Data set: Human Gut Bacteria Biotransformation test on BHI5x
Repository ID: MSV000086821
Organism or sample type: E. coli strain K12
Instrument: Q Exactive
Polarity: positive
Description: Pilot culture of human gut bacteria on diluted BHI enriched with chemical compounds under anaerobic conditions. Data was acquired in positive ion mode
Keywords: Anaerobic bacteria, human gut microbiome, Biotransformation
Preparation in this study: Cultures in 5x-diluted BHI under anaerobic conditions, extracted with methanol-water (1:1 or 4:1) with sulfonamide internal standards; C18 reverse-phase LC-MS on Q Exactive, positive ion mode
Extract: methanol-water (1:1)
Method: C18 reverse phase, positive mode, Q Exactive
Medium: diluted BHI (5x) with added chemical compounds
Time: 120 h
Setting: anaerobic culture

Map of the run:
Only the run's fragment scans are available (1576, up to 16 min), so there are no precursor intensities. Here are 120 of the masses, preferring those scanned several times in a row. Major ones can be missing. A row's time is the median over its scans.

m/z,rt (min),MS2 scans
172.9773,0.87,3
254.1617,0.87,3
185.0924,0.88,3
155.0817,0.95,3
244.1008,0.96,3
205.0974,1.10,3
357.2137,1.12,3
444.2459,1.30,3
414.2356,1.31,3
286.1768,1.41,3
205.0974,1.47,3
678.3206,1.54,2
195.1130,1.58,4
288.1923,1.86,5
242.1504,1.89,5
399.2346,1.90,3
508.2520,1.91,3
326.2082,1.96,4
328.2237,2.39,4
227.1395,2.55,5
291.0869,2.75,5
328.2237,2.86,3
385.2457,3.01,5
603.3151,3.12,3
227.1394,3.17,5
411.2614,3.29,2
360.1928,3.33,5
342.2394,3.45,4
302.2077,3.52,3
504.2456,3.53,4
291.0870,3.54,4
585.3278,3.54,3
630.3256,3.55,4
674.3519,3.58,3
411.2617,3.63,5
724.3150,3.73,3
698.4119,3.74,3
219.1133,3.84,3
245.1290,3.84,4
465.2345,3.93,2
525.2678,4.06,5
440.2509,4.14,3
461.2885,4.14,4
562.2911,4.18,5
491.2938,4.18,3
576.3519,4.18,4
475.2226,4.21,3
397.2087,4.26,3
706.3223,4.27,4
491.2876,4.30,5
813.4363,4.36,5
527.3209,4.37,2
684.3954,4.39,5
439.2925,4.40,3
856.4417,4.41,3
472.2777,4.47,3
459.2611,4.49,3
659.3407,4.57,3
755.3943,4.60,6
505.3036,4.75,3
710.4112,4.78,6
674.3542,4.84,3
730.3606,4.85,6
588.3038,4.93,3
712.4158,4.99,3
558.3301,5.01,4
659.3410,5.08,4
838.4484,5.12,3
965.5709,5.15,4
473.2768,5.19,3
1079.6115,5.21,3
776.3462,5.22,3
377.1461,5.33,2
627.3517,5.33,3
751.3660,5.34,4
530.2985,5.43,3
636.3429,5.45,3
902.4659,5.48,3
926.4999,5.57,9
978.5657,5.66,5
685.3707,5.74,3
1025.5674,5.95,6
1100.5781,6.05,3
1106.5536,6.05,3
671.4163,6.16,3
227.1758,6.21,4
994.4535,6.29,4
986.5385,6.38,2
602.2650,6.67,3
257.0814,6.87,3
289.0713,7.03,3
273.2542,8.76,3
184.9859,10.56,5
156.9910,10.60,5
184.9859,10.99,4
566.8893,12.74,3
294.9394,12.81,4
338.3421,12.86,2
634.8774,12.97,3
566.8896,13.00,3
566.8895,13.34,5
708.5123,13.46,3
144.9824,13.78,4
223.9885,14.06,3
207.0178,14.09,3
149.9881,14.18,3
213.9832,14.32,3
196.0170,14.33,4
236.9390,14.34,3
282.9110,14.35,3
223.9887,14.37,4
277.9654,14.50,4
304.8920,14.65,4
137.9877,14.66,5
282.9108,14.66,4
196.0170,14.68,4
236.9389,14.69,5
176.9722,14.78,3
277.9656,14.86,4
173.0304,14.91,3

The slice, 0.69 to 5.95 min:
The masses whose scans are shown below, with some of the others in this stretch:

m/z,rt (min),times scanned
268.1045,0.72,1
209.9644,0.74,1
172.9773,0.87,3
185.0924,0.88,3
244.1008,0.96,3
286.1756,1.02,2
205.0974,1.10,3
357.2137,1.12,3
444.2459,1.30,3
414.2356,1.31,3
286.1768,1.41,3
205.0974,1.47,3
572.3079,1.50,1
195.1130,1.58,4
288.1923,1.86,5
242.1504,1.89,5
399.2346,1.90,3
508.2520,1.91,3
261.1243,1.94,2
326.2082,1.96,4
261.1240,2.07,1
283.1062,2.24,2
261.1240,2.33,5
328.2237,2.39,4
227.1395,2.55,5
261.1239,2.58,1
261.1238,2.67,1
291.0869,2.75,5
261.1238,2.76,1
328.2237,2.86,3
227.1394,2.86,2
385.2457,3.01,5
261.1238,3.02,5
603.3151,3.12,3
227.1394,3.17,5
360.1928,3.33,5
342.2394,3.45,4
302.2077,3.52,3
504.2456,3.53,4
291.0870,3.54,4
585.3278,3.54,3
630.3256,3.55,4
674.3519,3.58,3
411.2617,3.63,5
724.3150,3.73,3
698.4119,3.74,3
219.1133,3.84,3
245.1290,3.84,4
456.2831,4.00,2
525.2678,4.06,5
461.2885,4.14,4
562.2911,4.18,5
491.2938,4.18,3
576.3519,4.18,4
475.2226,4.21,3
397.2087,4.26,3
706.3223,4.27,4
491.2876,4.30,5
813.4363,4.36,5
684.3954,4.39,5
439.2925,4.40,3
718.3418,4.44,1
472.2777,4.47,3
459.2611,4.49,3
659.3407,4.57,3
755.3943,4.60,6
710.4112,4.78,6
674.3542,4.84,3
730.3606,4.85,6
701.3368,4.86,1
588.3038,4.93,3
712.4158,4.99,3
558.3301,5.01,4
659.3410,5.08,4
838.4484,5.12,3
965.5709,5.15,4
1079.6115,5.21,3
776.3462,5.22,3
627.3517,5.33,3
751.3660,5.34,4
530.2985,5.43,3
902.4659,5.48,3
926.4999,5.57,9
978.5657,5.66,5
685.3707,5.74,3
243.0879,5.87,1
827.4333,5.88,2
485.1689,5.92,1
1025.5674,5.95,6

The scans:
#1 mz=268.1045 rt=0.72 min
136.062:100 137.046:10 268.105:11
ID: Tentatively Adenosine, Nc1ncnc2c1ncn2C1OC(CO)C(O)C1O or a related isomer (C10H13N5O4, [M+H]+).
Peaks: 268.105 = C10H14N5O4+ (precursor) | 137.046 = C5H5N4O+ | 136.062 = C5H6N5+
Structure candidates for C10H13N5O4 [M+H]+, most likely first: 0.34 Adenosine, Nc1ncnc2c1ncn2C1OC(CO)C(O)C1O | 0.06 2-(6-aminopurin-9-yl)-5-methoxyoxolane-3,4-diol, COC1OC(n2cnc3c(N)ncnc32)C(O)C1O | 0.05 2-(hydroxymethyl)-5-(2-imino-1H-purin-9-yl)oxolane-3,4-diol, N=c1nc2c(c[nH]1)ncn2C1OC(CO)C(O)C1O | 0.03 2-(6-aminopurin-9-yl)oxane-3,4,5-triol, Nc1ncnc2c1ncn2C1OCC(O)C(O)C1O | 0.52 not listed

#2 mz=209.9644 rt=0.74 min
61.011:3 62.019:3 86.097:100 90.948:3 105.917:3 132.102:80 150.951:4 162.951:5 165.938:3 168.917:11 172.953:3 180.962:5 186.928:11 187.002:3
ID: Reads as inorganic or metal-containing ion.

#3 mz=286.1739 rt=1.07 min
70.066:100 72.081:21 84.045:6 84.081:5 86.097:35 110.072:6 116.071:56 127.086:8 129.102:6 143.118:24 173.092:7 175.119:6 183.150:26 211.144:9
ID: Fragments with one fitting formula: 143.118 C7H15N2O+, 129.102 C6H13N2O+, 116.071 C5H10NO2+, 86.097 C5H12N+, 84.081 C5H10N+, 84.045 C4H6NO+, 72.081 C4H10N+, 70.066 C4H8N+. Often a marker: 86.097 (leucine or isoleucine immonium), 70.066 (proline immonium); isomers are possible. No formula scored well. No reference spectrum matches.

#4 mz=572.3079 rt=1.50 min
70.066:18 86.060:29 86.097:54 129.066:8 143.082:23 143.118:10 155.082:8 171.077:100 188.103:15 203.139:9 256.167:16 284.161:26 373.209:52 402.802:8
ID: Fragments with one fitting formula: 171.077 C7H11N2O3+, 155.082 C7H11N2O2+, 143.118 C7H15N2O+, 143.082 C6H11N2O2+, 129.066 C5H9N2O2+, 86.097 C5H12N+, 86.060 C4H8NO+, 70.066 C4H8N+. Often a marker: 86.097 (leucine or isoleucine immonium), 70.066 (proline immonium); isomers are possible. No formula scored well. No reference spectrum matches.

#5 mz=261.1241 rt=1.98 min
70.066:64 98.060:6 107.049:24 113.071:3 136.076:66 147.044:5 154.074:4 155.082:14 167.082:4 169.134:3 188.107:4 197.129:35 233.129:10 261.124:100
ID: Neutral formula C14H16N2O3 ([M+H]+); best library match cyclo(tyrosyl-prolyl), SMILES O=C1C(Cc2ccc(O)cc2)N=C(O)C2CCCN12. Stereochemistry is not determined.
Peaks: 261.124 = C14H17N2O3+ (precursor) | 233.129 = C13H17N2O2+ | 188.107 = C12H14NO+ | 155.082 = C7H11N2O2+ from *C1N=C(O)C2CCCN2C1=O | 147.044 = C9H7O2+ | 136.076 = C8H10NO+ tyrosine immonium | 113.071 = C5H9N2O+ | 107.049 = C7H7O+ hydroxybenzyl | 98.060 = C5H8NO+ | 70.066 = C4H8N+ pyrrolinium (proline/pyrrolidine immonium)

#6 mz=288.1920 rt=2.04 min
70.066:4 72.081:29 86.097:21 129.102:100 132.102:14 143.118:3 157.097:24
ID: Likely formula C13H25N3O4 ([M+H]+, ion C13H26N3O4+). Class: Carboxylic acids and derivatives.
Peaks: 157.097 = C7H13N2O2+ | 132.102 = C6H14NO2+ | 129.102 = C6H13N2O+ | 86.097 = C5H12N+ | 72.081 = C4H10N+ | 70.066 = C4H8N+
Structure candidates for C13H25N3O4 [M+H]+, most likely first: 0.32 Gly-Val-Leu, CC(C)CC(NC(=O)C(NC(=O)CN)C(C)C)C(=O)O | 0.07 Gly-Val-Ile, CCC(C)C(NC(=O)C(NC(=O)CN)C(C)C)C(=O)O | 0.61 not listed

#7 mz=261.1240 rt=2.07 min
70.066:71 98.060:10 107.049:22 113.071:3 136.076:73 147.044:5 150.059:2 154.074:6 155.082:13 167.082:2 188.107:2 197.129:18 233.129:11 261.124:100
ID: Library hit: cyclo(tyrosyl-prolyl); C14H16N2O3; [M+H]+; O=C1C(Cc2ccc(O)cc2)N=C(O)C2CCCN12. Regioisomers cannot be ruled out by MS2.
Peaks: 261.124 = C14H17N2O3+ (precursor) | 233.129 = C13H17N2O2+ | 188.107 = C12H14NO+ | 155.082 = C7H11N2O2+ from *C1N=C(O)C2CCCN2C1=O | 147.044 = C9H7O2+ | 136.076 = C8H10NO+ tyrosine immonium | 113.071 = C5H9N2O+ | 107.049 = C7H7O+ hydroxybenzyl | 98.060 = C5H8NO+ | 70.066 = C4H8N+ pyrrolinium (proline/pyrrolidine immonium)

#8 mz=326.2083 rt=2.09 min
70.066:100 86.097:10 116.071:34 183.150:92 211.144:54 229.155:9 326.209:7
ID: Likely formula C16H27N3O4 ([M+H]+, ion C16H28N3O4+).
Peaks: 326.209 = C16H28N3O4+ (precursor) | 229.155 = C11H21N2O3+ | 211.144 = C11H19N2O2+ | 183.150 = C10H19N2O+ | 116.071 = C5H10NO2+ | 86.097 = C5H12N+ | 70.066 = C4H8N+
Structure candidates for C16H27N3O4 [M+H]+, most likely first: 0.21 Pro-Leu-Pro, CC(C)CC(NC(=O)C1CCCN1)C(=O)N1CCCC1C(=O)O | 0.18 Pro-Ile-Pro, CCC(C)C(NC(=O)C1CCCN1)C(=O)N1CCCC1C(=O)O | 0.61 not listed

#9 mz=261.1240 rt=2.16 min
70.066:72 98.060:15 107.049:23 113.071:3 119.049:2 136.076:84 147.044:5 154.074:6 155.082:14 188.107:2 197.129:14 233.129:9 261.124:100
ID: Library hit: cyclo(tyrosyl-prolyl); C14H16N2O3; [M+H]+; O=C1C(Cc2ccc(O)cc2)N=C(O)C2CCCN12.
Peaks: 261.124 = C14H17N2O3+ (precursor) | 233.129 = C13H17N2O2+ | 188.107 = C12H14NO+ | 155.082 = C7H11N2O2+ from *C1N=C(O)C2CCCN2C1=O | 147.044 = C9H7O2+ | 136.076 = C8H10NO+ tyrosine immonium | 119.049 = C8H7O+ | 113.071 = C5H9N2O+ | 107.049 = C7H7O+ hydroxybenzyl | 98.060 = C5H8NO+ | 70.066 = C4H8N+ pyrrolinium (proline/pyrrolidine immonium)

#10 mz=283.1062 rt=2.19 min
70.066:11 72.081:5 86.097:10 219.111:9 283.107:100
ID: [M+Na]+ of C14H16N2O3: cyclo(tyrosyl-prolyl), O=C1NC(Cc2ccc(O)cc2)C(=O)N2CCCC12, or an isomer much like it. This ion alone may not settle the call.
Peaks: 283.107 = C14H16N2NaO3+ (precursor) | 86.097 = C5H12N+ | 72.081 = C4H10N+ | 70.066 = C4H8N+

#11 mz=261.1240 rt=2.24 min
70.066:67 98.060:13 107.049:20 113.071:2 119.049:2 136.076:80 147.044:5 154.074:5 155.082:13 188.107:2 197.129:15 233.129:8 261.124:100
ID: [M+H]+ of cyclo(tyrosyl-prolyl) (C14H16N2O3); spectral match. O=C1C(Cc2ccc(O)cc2)N=C(O)C2CCCN12.
Peaks: 261.124 = C14H17N2O3+ (precursor) | 233.129 = C13H17N2O2+ | 188.107 = C12H14NO+ | 155.082 = C7H11N2O2+ from *C1N=C(O)C2CCCN2C1=O | 147.044 = C9H7O2+ | 136.076 = C8H10NO+ tyrosine immonium | 119.049 = C8H7O+ | 113.071 = C5H9N2O+ | 107.049 = C7H7O+ hydroxybenzyl | 98.060 = C5H8NO+ | 70.066 = C4H8N+ pyrrolinium (proline/pyrrolidine immonium)

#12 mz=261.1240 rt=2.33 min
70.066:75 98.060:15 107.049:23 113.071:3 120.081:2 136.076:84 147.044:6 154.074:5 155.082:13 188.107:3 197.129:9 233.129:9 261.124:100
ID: Level 2: cyclo(tyrosyl-prolyl) | C14H16N2O3 | [M+H]+ | O=C1C(Cc2ccc(O)cc2)N=C(O)C2CCCN12 A positional isomer or stereoisomer could give the same spectrum.
Peaks: 261.124 = C14H17N2O3+ (precursor) | 233.129 = C13H17N2O2+ | 188.107 = C12H14NO+ | 155.082 = C7H11N2O2+ from *C1N=C(O)C2CCCN2C1=O | 147.044 = C9H7O2+ | 136.076 = C8H10NO+ tyrosine immonium | 113.071 = C5H9N2O+ | 107.049 = C7H7O+ hydroxybenzyl | 98.060 = C5H8NO+ | 70.066 = C4H8N+ pyrrolinium (proline/pyrrolidine immonium)

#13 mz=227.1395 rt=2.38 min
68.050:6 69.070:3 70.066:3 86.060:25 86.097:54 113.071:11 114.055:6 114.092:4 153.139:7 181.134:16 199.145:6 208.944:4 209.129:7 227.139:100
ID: Likely formula C11H18N2O3 ([M+H]+, ion C11H19N2O3+).
Peaks: 227.139 = C11H19N2O3+ (precursor) | 209.129 = C11H17N2O2+ | 199.145 = C10H19N2O2+ | 181.134 = C10H17N2O+ | 153.139 = C9H17N2+ | 114.092 = C6H12NO+ | 114.055 = C5H8NO2+ | 113.071 = C5H9N2O+ | 86.097 = C5H12N+ | 86.060 = C4H8NO+ | 70.066 = C4H8N+ | 69.070 = C5H9+ | 68.050 = C4H6N+
Structure candidates for C11H18N2O3 [M+H]+, most likely first: 0.27 CC(C)CC1NC(=O)C2C(O)CCN2C1=O | 0.12 cyclo(L-Leu-L-4-Hyp), CC(C)CC1NC(=O)C2CC(O)CN2C1=O | 0.09 cyclo(2-Hydroxy-Pro-Leu), CC(C)CC1NC(=O)C2(O)CCCN2C1=O | 0.06 CCC(C)C1NC(=O)C2C(O)CCN2C1=O | 0.06 CC(C)CC1N=C(O)C2CCC(O)N2C1=O | 0.40 not listed

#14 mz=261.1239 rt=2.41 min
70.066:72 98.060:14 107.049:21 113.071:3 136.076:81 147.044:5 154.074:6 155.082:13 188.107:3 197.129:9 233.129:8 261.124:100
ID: [M+H]+, C14H16N2O3, O=C1C(Cc2ccc(O)cc2)N=C(O)C2CCCN12, cyclo(tyrosyl-prolyl) [level 2] No standard was run, so an isomer is possible.
Peaks: 261.124 = C14H17N2O3+ (precursor) | 233.129 = C13H17N2O2+ | 188.107 = C12H14NO+ | 155.082 = C7H11N2O2+ from *C1N=C(O)C2CCCN2C1=O | 147.044 = C9H7O2+ | 136.076 = C8H10NO+ tyrosine immonium | 113.071 = C5H9N2O+ | 107.049 = C7H7O+ hydroxybenzyl | 98.060 = C5H8NO+ | 70.066 = C4H8N+ pyrrolinium (proline/pyrrolidine immonium)

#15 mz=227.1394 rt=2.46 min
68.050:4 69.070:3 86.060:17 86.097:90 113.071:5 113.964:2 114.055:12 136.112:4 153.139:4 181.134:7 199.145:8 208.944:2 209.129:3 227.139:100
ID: Likely formula C11H18N2O3 ([M+H]+, ion C11H19N2O3+).
Peaks: 227.139 = C11H19N2O3+ (precursor) | 199.145 = C10H19N2O2+ | 181.134 = C10H17N2O+ | 153.139 = C9H17N2+ | 136.112 = C9H14N+ | 114.055 = C5H8NO2+ | 113.071 = C5H9N2O+ | 86.097 = C5H12N+ | 86.060 = C4H8NO+
Structure candidates for C11H18N2O3 [M+H]+, most likely first: 0.35 CCC(C)C1NC(=O)C2C(O)CCN2C1=O | 0.10 CC(C)CC1NC(=O)C2C(O)CCN2C1=O | 0.08 CCC(C)C1NC(=O)C2CC(O)CN2C1=O | 0.06 cyclo(L-Leu-L-4-Hyp), CC(C)CC1NC(=O)C2CC(O)CN2C1=O | 0.03 CCC(C)C1NC(=O)C2CCC(O)N2C1=O | 0.38 not listed

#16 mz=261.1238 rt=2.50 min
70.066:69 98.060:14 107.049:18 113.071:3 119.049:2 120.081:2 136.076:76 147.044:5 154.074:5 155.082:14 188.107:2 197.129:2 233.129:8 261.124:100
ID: [M+H]+, C14H16N2O3, O=C1C(Cc2ccc(O)cc2)N=C(O)C2CCCN12, cyclo(tyrosyl-prolyl) [level 2].
Peaks: 261.124 = C14H17N2O3+ (precursor) | 233.129 = C13H17N2O2+ | 188.107 = C12H14NO+ | 155.082 = C7H11N2O2+ from *C1N=C(O)C2CCCN2C1=O | 147.044 = C9H7O2+ | 136.076 = C8H10NO+ tyrosine immonium | 119.049 = C8H7O+ | 113.071 = C5H9N2O+ | 107.049 = C7H7O+ hydroxybenzyl | 98.060 = C5H8NO+ | 70.066 = C4H8N+ pyrrolinium (proline/pyrrolidine immonium)

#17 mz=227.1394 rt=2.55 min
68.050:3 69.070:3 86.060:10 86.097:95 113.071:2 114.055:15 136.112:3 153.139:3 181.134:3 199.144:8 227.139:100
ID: Likely formula C11H18N2O3 ([M+H]+, ion C11H19N2O3+).
Peaks: 227.139 = C11H19N2O3+ (precursor) | 199.144 = C10H19N2O2+ | 114.055 = C5H8NO2+ | 86.097 = C5H12N+ | 86.060 = C4H8NO+
Structure candidates for C11H18N2O3 [M+H]+, most likely first: 0.35 CCC(C)C1NC(=O)C2C(O)CCN2C1=O | 0.10 CC(C)CC1NC(=O)C2C(O)CCN2C1=O | 0.08 CCC(C)C1NC(=O)C2CC(O)CN2C1=O | 0.06 cyclo(L-Leu-L-4-Hyp), CC(C)CC1NC(=O)C2CC(O)CN2C1=O | 0.03 CCC(C)C1NC(=O)C2CCC(O)N2C1=O | 0.38 not listed

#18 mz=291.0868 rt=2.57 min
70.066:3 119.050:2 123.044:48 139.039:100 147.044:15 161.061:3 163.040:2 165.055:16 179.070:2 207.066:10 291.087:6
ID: C15H14O6, seen as [M+H]+. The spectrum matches epicatechin, Oc1cc(O)c2c(c1)OC(c1ccc(O)c(O)c1)C(O)C2 (MSI level 2). The spectrum does not separate it from 3`,4,4`,5,7-Pentahydroxyflavan (Oc1cc(O)c2c(c1)OC(c1ccc(O)c(O)c1)CC2O).
Peaks: 291.087 = C15H15O6+ (precursor) | 207.066 = C11H11O4+ | 179.070 = C10H11O3+ | 165.055 = C9H9O3+ | 163.040 = C9H7O3+ | 147.044 = C9H7O2+ | 139.039 = C7H7O3+ | 123.044 = C7H7O2+ | 119.050 = C8H7O+

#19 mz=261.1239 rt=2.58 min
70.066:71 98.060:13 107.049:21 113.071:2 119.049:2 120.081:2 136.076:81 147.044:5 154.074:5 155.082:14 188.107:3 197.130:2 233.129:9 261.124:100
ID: C14H16N2O3, seen as [M+H]+. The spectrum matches cyclo(tyrosyl-prolyl), C1(Cc2ccc(O)cc2)N=C(O)C2CCCN2C1=O (MSI level 2).
Peaks: 261.124 = C14H17N2O3+ (precursor) | 233.129 = C13H17N2O2+ | 188.107 = C12H14NO+ | 155.082 = C7H11N2O2+ from *C1N=C(O)C2CCCN2C1=O | 147.044 = C9H7O2+ | 136.076 = C8H10NO+ tyrosine immonium | 119.049 = C8H7O+ | 113.071 = C5H9N2O+ | 107.049 = C7H7O+ hydroxybenzyl | 98.060 = C5H8NO+ | 70.066 = C4H8N+ pyrrolinium (proline/pyrrolidine immonium)

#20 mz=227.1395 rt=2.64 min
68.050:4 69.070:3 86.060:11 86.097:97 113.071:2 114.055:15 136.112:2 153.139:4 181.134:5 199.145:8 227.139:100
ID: Likely formula C11H18N2O3 ([M+H]+, ion C11H19N2O3+). Class: Carboxylic acids and derivatives.
Peaks: 227.139 = C11H19N2O3+ (precursor) | 199.145 = C10H19N2O2+ | 181.134 = C10H17N2O+ | 153.139 = C9H17N2+ | 114.055 = C5H8NO2+ | 86.097 = C5H12N+ | 86.060 = C4H8NO+
Structure candidates for C11H18N2O3 [M+H]+, most likely first: 0.35 CCC(C)C1NC(=O)C2C(O)CCN2C1=O | 0.10 CC(C)CC1NC(=O)C2C(O)CCN2C1=O | 0.08 CCC(C)C1NC(=O)C2CC(O)CN2C1=O | 0.06 cyclo(L-Leu-L-4-Hyp), CC(C)CC1NC(=O)C2CC(O)CN2C1=O | 0.03 CCC(C)C1NC(=O)C2CCC(O)N2C1=O | 0.38 not listed

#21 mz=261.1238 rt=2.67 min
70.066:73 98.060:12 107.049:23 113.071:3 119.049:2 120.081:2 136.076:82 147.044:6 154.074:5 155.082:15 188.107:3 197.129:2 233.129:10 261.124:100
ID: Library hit: cyclo(tyrosyl-prolyl); C14H16N2O3; [M+H]+; O=C1C(Cc2ccc(O)cc2)N=C(O)C2CCCN12.
Peaks: 261.124 = C14H17N2O3+ (precursor) | 233.129 = C13H17N2O2+ | 188.107 = C12H14NO+ | 155.082 = C7H11N2O2+ from *C1N=C(O)C2CCCN2C1=O | 147.044 = C9H7O2+ | 136.076 = C8H10NO+ tyrosine immonium | 119.049 = C8H7O+ | 113.071 = C5H9N2O+ | 107.049 = C7H7O+ hydroxybenzyl | 98.060 = C5H8NO+ | 70.066 = C4H8N+ pyrrolinium (proline/pyrrolidine immonium)

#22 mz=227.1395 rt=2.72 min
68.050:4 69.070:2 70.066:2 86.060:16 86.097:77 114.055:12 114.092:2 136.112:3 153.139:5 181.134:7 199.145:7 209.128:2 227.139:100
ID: Likely formula C11H18N2O3 ([M+H]+, ion C11H19N2O3+).
Peaks: 227.139 = C11H19N2O3+ (precursor) | 199.145 = C10H19N2O2+ | 181.134 = C10H17N2O+ | 153.139 = C9H17N2+ | 114.055 = C5H8NO2+ | 86.097 = C5H12N+ | 86.060 = C4H8NO+ | 68.050 = C4H6N+
Structure candidates for C11H18N2O3 [M+H]+, most likely first: 0.27 CC(C)CC1NC(=O)C2C(O)CCN2C1=O | 0.12 cyclo(L-Leu-L-4-Hyp), CC(C)CC1NC(=O)C2CC(O)CN2C1=O | 0.09 cyclo(2-Hydroxy-Pro-Leu), CC(C)CC1NC(=O)C2(O)CCCN2C1=O | 0.06 CCC(C)C1NC(=O)C2C(O)CCN2C1=O | 0.06 CC(C)CC1N=C(O)C2CCC(O)N2C1=O | 0.40 not listed

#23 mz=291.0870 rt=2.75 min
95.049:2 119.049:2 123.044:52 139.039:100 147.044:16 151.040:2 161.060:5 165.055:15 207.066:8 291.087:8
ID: epicatechin, C15H14O6, [M+H]+, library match (level 2). SMILES Oc1cc(O)c2c(c1)OC(c1ccc(O)c(O)c1)C(O)C2 Alternative with the same formula: 3`,4,4`,5,7-Pentahydroxyflavan (Oc1cc(O)c2c(c1)OC(c1ccc(O)c(O)c1)CC2O).
Peaks: 291.087 = C15H15O6+ (precursor) | 207.066 = C11H11O4+ | 165.055 = C9H9O3+ | 161.060 = C10H9O2+ | 151.040 = C8H7O3+ | 147.044 = C9H7O2+ | 139.039 = C7H7O3+ | 123.044 = C7H7O2+ | 119.049 = C8H7O+ | 95.049 = C6H7O+

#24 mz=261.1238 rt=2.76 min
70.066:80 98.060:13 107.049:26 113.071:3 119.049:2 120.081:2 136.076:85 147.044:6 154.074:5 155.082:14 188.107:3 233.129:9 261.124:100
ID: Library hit: cyclo(tyrosyl-prolyl); C14H16N2O3; [M+H]+; c1cc(O)ccc1CC1N=C(O)C2CCCN2C1=O. Isomers are not excluded.
Peaks: 261.124 = C14H17N2O3+ (precursor) | 233.129 = C13H17N2O2+ | 188.107 = C12H14NO+ | 155.082 = C7H11N2O2+ from *C1N=C(O)C2CCCN2C1=O | 147.044 = C9H7O2+ | 136.076 = C8H10NO+ tyrosine immonium | 119.049 = C8H7O+ | 113.071 = C5H9N2O+ | 107.049 = C7H7O+ hydroxybenzyl | 98.060 = C5H8NO+ | 70.066 = C4H8N+ pyrrolinium (proline/pyrrolidine immonium)

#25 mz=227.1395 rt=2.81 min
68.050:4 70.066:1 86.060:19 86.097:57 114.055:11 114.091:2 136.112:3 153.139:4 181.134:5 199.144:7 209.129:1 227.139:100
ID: Likely formula C11H18N2O3 ([M+H]+, ion C11H19N2O3+). Class: Carboxylic acids and derivatives.
Peaks: 227.139 = C11H19N2O3+ (precursor) | 199.144 = C10H19N2O2+ | 181.134 = C10H17N2O+ | 153.139 = C9H17N2+ | 136.112 = C9H14N+ | 114.055 = C5H8NO2+ | 86.097 = C5H12N+ | 86.060 = C4H8NO+ | 68.050 = C4H6N+
Structure candidates for C11H18N2O3 [M+H]+, most likely first: 0.27 CC(C)CC1NC(=O)C2C(O)CCN2C1=O | 0.12 cyclo(L-Leu-L-4-Hyp), CC(C)CC1NC(=O)C2CC(O)CN2C1=O | 0.09 cyclo(2-Hydroxy-Pro-Leu), CC(C)CC1NC(=O)C2(O)CCCN2C1=O | 0.06 CCC(C)C1NC(=O)C2C(O)CCN2C1=O | 0.06 CC(C)CC1N=C(O)C2CCC(O)N2C1=O | 0.40 not listed

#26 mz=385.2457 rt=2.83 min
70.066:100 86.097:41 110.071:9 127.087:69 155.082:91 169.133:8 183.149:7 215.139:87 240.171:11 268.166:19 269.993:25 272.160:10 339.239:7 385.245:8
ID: Likely formula C18H32N4O5 ([M+H]+, ion C18H33N4O5+). Class: Polypeptides.
Peaks: 385.245 = C18H33N4O5+ (precursor) | 339.239 = C17H31N4O3+ | 272.160 = C12H22N3O4+ | 268.166 = C13H22N3O3+ | 240.171 = C12H22N3O2+ | 215.139 = C10H19N2O3+ | 183.149 = C10H19N2O+ | 169.133 = C9H17N2O+ | 155.082 = C7H11N2O2+ | 127.087 = C6H11N2O+ | 110.071 = C5H8N3+ | 86.097 = C5H12N+ | 70.066 = C4H8N+
Structure candidates for C18H32N4O5 [M+H]+, most likely first: 0.13 CCC(C)C(NC(=O)C1CCCN1C(=O)CN)C(=O)NC(C(=O)O)C(C)C (in silico) | 0.03 CC(C)CC(NC(=O)C1CCCN1C(=O)CN)C(=O)NC(C(=O)O)C(C)C (in silico) | 0.84 not listed

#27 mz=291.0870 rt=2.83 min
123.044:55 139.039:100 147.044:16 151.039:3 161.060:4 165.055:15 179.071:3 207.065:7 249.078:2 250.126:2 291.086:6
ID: Putatively epicatechin (C15H14O6, [M+H]+): Oc1cc(O)c2c(c1)OC(c1ccc(O)c(O)c1)C(O)C2 Ambiguous: 3`,4,4`,5,7-Pentahydroxyflavan (Oc1cc(O)c2c(c1)OC(c1ccc(O)c(O)c1)CC2O) fits too.
Peaks: 291.086 = C15H15O6+ (precursor) | 207.065 = C11H11O4+ | 179.071 = C10H11O3+ | 165.055 = C9H9O3+ | 161.060 = C10H9O2+ | 151.039 = C8H7O3+ | 147.044 = C9H7O2+ | 139.039 = C7H7O3+ | 123.044 = C7H7O2+

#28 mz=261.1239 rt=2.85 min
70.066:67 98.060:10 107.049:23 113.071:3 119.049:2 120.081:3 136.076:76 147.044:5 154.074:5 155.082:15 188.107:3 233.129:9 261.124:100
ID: cyclo(tyrosyl-prolyl), C14H16N2O3, [M+H]+, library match (level 2). SMILES O=C1C(Cc2ccc(O)cc2)N=C(O)C2CCCN12.
Peaks: 261.124 = C14H17N2O3+ (precursor) | 233.129 = C13H17N2O2+ | 188.107 = C12H14NO+ | 155.082 = C7H11N2O2+ from *C1N=C(O)C2CCCN2C1=O | 147.044 = C9H7O2+ | 136.076 = C8H10NO+ tyrosine immonium | 119.049 = C8H7O+ | 113.071 = C5H9N2O+ | 107.049 = C7H7O+ hydroxybenzyl | 98.060 = C5H8NO+ | 70.066 = C4H8N+ pyrrolinium (proline/pyrrolidine immonium)

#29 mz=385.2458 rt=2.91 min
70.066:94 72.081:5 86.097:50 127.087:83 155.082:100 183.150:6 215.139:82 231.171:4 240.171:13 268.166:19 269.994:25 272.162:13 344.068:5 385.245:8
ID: Likely formula C18H32N4O5 ([M+H]+, ion C18H33N4O5+).
Peaks: 385.245 = C18H33N4O5+ (precursor) | 268.166 = C13H22N3O3+ | 240.171 = C12H22N3O2+ | 231.171 = C11H23N2O3+ | 215.139 = C10H19N2O3+ | 183.150 = C10H19N2O+ | 155.082 = C7H11N2O2+ | 127.087 = C6H11N2O+ | 86.097 = C5H12N+ | 72.081 = C4H10N+ | 70.066 = C4H8N+
Structure candidates for C18H32N4O5 [M+H]+, most likely first: 0.13 CCC(C)C(NC(=O)C1CCCN1C(=O)CN)C(=O)NC(C(=O)O)C(C)C (in silico) | 0.03 CC(C)CC(NC(=O)C1CCCN1C(=O)CN)C(=O)NC(C(=O)O)C(C)C (in silico) | 0.84 not listed

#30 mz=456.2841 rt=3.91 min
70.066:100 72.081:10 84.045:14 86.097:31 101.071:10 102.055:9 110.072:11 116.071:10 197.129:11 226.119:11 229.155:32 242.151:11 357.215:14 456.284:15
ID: Tentative composition C21H38N5O6+.
Peaks: 456.284 = C21H38N5O6+ (precursor) | 242.151 = C11H20N3O3+ | 229.155 = C11H21N2O3+ | 226.119 = C10H16N3O3+ | 197.129 = C10H17N2O2+ | 116.071 = C5H10NO2+ | 110.072 = C5H8N3+ | 102.055 = C4H8NO2+ | 101.071 = C4H9N2O+ | 86.097 = C5H12N+ | 84.045 = C4H6NO+ | 72.081 = C4H10N+ | 70.066 = C4H8N+

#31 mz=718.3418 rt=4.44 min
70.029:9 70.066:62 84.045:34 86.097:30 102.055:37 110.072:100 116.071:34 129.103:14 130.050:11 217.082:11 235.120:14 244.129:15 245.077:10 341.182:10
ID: Fragments with one fitting formula: 130.050 C5H8NO3+, 129.103 C6H13N2O+, 116.071 C5H10NO2+, 110.072 C5H8N3+, 102.055 C4H8NO2+, 86.097 C5H12N+, 84.045 C4H6NO+, 70.066 C4H8N+, 70.029 C3H4NO+. Often a marker: 110.072 (histidine immonium), 86.097 (leucine or isoleucine immonium), 84.045 (glutamate or glutamine fragment); isomers are possible. No formula scored well. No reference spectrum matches.

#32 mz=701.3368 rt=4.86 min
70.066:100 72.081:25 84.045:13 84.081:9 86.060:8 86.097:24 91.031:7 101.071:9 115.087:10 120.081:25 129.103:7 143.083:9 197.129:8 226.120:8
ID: Fragments with one fitting formula: 129.103 C6H13N2O+, 120.081 C8H10N+, 115.087 C5H11N2O+, 101.071 C4H9N2O+, 86.097 C5H12N+, 86.060 C4H8NO+, 84.081 C5H10N+, 84.045 C4H6NO+, 72.081 C4H10N+, 70.066 C4H8N+. Often a marker: 120.081 (phenylalanine immonium), 86.097 (leucine or isoleucine immonium), 70.066 (proline immonium); isomers are possible. No formula scored well. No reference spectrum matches.

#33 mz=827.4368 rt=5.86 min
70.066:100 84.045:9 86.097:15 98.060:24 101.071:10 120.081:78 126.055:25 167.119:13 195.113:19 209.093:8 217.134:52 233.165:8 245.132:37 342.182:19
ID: Fragments with one fitting formula: 167.119 C9H15N2O+, 126.055 C6H8NO2+, 120.081 C8H10N+, 101.071 C4H9N2O+, 98.060 C5H8NO+, 86.097 C5H12N+, 84.045 C4H6NO+, 70.066 C4H8N+. Often a marker: 120.081 (phenylalanine immonium), 70.066 (proline immonium); isomers are possible. No formula scored well. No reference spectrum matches.

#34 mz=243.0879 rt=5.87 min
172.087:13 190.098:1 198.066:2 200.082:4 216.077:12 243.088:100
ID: [M+H]+, C12H10N4O2, Cc1cc2nc3nc(O)nc(O)c3nc2cc1C, lumichrome [level 2].
Peaks: 243.088 = C12H11N4O2+ (precursor) | 216.077 = C11H10N3O2+ | 200.082 = C11H10N3O+ | 198.066 = C11H8N3O+ | 172.087 = C10H10N3+

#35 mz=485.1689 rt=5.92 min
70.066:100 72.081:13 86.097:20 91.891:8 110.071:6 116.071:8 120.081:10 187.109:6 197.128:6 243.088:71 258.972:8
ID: Appears at about the same time as scan 34, and together they fit one molecule, C12H10N4O2, as [M+H]+ there and [2M+H]+ here. [2M+H]+ of C12H10N4O2, probably lumichrome, Cc1cc2nc3[nH]c(=O)[nH]c(=O)c3nc2cc1C. This ion alone may not settle the call.
Peaks: 243.088 = C12H11N4O2+ | 120.081 = C8H10N+ | 116.071 = C5H10NO2+ | 110.071 = C5H8N3+ | 72.081 = C4H10N+ | 70.066 = C4H8N+

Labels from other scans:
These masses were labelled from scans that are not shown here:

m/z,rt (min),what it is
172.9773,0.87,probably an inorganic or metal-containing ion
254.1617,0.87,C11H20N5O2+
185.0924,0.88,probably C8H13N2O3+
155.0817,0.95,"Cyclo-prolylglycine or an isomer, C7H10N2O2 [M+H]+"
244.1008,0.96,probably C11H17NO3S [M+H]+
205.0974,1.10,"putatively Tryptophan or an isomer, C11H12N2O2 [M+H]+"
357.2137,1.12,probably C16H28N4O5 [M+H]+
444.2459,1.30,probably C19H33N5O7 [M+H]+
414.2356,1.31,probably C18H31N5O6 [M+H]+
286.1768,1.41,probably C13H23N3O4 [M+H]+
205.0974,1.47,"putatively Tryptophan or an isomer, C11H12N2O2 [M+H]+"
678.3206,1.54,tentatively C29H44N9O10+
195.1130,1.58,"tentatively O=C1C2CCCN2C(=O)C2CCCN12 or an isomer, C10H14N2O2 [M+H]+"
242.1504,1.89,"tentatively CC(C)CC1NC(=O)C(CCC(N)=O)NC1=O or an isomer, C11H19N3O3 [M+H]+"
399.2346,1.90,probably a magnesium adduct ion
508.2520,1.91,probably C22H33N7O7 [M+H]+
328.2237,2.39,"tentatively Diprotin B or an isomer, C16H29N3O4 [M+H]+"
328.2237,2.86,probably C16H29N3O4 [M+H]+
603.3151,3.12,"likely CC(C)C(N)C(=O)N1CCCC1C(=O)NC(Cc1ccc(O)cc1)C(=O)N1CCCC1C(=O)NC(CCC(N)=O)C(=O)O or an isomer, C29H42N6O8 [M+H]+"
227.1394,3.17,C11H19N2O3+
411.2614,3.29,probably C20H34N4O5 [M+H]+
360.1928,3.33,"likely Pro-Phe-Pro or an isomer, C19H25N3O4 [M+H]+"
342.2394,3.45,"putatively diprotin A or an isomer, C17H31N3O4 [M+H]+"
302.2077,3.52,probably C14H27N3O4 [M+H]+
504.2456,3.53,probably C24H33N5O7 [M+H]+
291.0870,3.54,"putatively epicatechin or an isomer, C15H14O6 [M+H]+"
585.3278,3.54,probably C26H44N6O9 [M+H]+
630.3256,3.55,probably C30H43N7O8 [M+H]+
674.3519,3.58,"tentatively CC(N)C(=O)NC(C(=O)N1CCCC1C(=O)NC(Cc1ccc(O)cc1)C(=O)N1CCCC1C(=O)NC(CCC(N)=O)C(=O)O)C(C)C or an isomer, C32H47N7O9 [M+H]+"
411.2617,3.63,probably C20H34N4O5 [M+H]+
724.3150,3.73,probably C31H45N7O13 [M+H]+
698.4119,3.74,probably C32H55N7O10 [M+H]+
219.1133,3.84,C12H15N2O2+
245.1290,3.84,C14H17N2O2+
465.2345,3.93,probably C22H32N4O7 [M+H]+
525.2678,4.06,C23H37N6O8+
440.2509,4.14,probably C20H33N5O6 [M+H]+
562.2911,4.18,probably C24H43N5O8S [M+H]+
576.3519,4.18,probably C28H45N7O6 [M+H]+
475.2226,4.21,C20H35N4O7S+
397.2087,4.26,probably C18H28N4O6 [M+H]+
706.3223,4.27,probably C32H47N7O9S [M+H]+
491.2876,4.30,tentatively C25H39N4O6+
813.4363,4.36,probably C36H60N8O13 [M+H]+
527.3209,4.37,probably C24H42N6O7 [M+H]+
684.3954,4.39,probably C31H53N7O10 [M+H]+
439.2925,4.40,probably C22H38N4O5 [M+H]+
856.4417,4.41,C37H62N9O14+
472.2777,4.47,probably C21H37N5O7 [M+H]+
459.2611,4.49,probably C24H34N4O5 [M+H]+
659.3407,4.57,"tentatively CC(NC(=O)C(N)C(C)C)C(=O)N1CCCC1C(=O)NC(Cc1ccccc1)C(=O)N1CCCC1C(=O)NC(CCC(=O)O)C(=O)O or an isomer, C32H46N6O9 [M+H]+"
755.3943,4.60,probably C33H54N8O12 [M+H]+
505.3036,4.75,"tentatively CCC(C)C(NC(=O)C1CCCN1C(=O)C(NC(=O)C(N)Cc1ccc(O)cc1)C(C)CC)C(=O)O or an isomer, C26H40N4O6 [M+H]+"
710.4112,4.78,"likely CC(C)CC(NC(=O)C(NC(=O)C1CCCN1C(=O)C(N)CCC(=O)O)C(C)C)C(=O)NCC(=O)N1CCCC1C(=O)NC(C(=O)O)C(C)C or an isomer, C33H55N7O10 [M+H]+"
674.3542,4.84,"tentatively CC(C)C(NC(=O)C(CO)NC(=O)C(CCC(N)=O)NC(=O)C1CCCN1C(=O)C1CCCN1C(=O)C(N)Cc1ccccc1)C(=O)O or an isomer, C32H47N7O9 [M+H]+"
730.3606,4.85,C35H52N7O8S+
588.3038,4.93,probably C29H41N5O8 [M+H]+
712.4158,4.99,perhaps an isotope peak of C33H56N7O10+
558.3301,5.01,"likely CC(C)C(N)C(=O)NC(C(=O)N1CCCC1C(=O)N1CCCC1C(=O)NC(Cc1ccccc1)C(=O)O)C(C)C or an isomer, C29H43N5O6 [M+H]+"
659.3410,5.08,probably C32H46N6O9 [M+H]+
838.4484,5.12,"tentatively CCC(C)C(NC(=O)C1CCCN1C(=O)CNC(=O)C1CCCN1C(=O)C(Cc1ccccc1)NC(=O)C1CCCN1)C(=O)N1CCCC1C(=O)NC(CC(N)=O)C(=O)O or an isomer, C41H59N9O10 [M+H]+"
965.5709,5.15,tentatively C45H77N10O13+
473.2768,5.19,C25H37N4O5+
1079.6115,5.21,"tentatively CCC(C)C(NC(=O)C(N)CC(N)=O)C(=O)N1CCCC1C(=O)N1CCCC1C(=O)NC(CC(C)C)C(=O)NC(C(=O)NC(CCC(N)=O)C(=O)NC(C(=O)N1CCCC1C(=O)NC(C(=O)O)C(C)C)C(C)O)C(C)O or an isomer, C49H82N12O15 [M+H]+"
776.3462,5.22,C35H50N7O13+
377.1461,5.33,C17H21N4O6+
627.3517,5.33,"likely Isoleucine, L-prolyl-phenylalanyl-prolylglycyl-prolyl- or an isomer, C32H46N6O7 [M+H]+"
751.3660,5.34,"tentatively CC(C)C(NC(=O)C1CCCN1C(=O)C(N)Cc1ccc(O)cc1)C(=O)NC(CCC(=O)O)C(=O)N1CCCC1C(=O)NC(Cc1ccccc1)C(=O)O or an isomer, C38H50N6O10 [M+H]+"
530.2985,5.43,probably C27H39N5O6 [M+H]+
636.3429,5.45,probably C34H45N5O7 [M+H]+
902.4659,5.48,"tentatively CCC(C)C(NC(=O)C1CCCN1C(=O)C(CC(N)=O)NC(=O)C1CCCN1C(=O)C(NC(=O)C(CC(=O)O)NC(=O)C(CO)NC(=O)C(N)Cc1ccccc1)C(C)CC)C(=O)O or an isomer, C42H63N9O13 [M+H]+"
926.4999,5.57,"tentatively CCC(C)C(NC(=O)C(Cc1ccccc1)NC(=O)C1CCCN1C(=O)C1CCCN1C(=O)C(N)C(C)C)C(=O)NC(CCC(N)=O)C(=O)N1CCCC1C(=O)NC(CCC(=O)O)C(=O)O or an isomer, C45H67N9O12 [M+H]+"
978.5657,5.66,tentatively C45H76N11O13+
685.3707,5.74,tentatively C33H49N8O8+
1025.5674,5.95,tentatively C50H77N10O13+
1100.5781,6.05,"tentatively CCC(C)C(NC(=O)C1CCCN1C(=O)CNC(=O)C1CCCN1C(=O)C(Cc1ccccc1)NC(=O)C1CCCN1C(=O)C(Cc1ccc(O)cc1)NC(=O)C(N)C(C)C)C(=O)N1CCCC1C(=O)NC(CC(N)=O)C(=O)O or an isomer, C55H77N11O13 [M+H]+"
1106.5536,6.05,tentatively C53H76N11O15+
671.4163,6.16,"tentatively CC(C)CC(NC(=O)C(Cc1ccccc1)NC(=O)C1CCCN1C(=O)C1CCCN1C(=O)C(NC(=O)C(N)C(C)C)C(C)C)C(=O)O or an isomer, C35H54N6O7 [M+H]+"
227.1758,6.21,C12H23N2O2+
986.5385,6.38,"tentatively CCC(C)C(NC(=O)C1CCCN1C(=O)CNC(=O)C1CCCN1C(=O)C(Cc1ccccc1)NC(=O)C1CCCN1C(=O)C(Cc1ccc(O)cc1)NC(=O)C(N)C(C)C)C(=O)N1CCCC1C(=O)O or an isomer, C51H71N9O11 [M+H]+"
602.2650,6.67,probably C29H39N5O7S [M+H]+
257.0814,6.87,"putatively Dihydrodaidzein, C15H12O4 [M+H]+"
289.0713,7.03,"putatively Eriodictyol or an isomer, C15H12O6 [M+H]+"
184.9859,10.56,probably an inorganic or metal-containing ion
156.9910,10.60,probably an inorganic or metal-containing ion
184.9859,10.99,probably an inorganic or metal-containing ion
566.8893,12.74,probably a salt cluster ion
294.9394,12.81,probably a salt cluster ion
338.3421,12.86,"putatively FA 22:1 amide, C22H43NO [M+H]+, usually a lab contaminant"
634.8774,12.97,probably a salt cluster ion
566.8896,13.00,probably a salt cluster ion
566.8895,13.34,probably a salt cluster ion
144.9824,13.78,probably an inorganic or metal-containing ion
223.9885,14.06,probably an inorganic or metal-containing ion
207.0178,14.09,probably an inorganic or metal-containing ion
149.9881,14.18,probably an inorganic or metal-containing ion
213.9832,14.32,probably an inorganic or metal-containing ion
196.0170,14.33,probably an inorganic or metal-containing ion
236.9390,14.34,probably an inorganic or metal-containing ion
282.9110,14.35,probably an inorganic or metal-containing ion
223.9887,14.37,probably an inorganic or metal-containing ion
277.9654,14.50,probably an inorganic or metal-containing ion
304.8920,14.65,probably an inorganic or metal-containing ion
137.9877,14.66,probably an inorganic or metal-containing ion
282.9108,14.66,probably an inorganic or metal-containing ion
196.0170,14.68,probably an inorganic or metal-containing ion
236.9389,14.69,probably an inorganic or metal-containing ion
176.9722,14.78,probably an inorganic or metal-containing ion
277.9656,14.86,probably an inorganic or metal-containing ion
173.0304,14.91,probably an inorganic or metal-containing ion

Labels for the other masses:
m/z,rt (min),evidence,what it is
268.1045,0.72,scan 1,"tentatively Adenosine or an isomer, C10H13N5O4 [M+H]+"
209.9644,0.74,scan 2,probably an inorganic or metal-containing ion
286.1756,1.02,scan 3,unlabelled
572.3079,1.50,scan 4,unlabelled
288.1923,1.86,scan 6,probably C13H25N3O4 [M+H]+
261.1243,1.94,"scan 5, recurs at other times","putatively cyclo(tyrosyl-prolyl), C14H16N2O3 [M+H]+ (perhaps background, or a peak's tail)"
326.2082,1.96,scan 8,probably C16H27N3O4 [M+H]+
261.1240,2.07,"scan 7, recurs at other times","putatively cyclo(tyrosyl-prolyl), C14H16N2O3 [M+H]+ (perhaps background, or a peak's tail)"
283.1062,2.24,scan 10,"likely cyclo(tyrosyl-prolyl) or an isomer, C14H16N2O3 [M+Na]+"
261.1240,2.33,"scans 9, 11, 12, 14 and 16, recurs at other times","putatively cyclo(tyrosyl-prolyl), C14H16N2O3 [M+H]+ (perhaps background, or a peak's tail)"
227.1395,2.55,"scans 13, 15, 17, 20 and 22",probably C11H18N2O3 [M+H]+
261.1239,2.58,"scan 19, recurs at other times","putatively cyclo(tyrosyl-prolyl), C14H16N2O3 [M+H]+ (perhaps background, or a peak's tail)"
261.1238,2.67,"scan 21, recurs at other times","putatively cyclo(tyrosyl-prolyl), C14H16N2O3 [M+H]+ (perhaps background, or a peak's tail)"
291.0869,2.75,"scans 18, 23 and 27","putatively epicatechin or an isomer, C15H14O6 [M+H]+"
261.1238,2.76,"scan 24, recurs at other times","putatively cyclo(tyrosyl-prolyl), C14H16N2O3 [M+H]+ (perhaps background, or a peak's tail)"
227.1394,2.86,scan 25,probably C11H18N2O3 [M+H]+
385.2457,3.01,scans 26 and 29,probably C18H32N4O5 [M+H]+
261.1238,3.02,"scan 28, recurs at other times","putatively cyclo(tyrosyl-prolyl), C14H16N2O3 [M+H]+ (perhaps background, or a peak's tail)"
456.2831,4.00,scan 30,tentatively C21H38N5O6+
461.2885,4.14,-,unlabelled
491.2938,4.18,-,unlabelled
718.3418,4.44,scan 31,unlabelled
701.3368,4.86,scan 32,unlabelled
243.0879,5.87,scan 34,"putatively lumichrome, C12H10N4O2 [M+H]+"
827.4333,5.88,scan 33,unlabelled
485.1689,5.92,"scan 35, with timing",probably [2M+H]+ of the molecule that gives 243.0879 (putatively lumichrome)
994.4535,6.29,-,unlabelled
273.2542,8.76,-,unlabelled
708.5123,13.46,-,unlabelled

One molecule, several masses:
- At 5.87 min, 2 masses probably come from one molecule, putatively lumichrome (C12H10N4O2): 243.0879 [M+H]+ and 485.1689 [2M+H]+.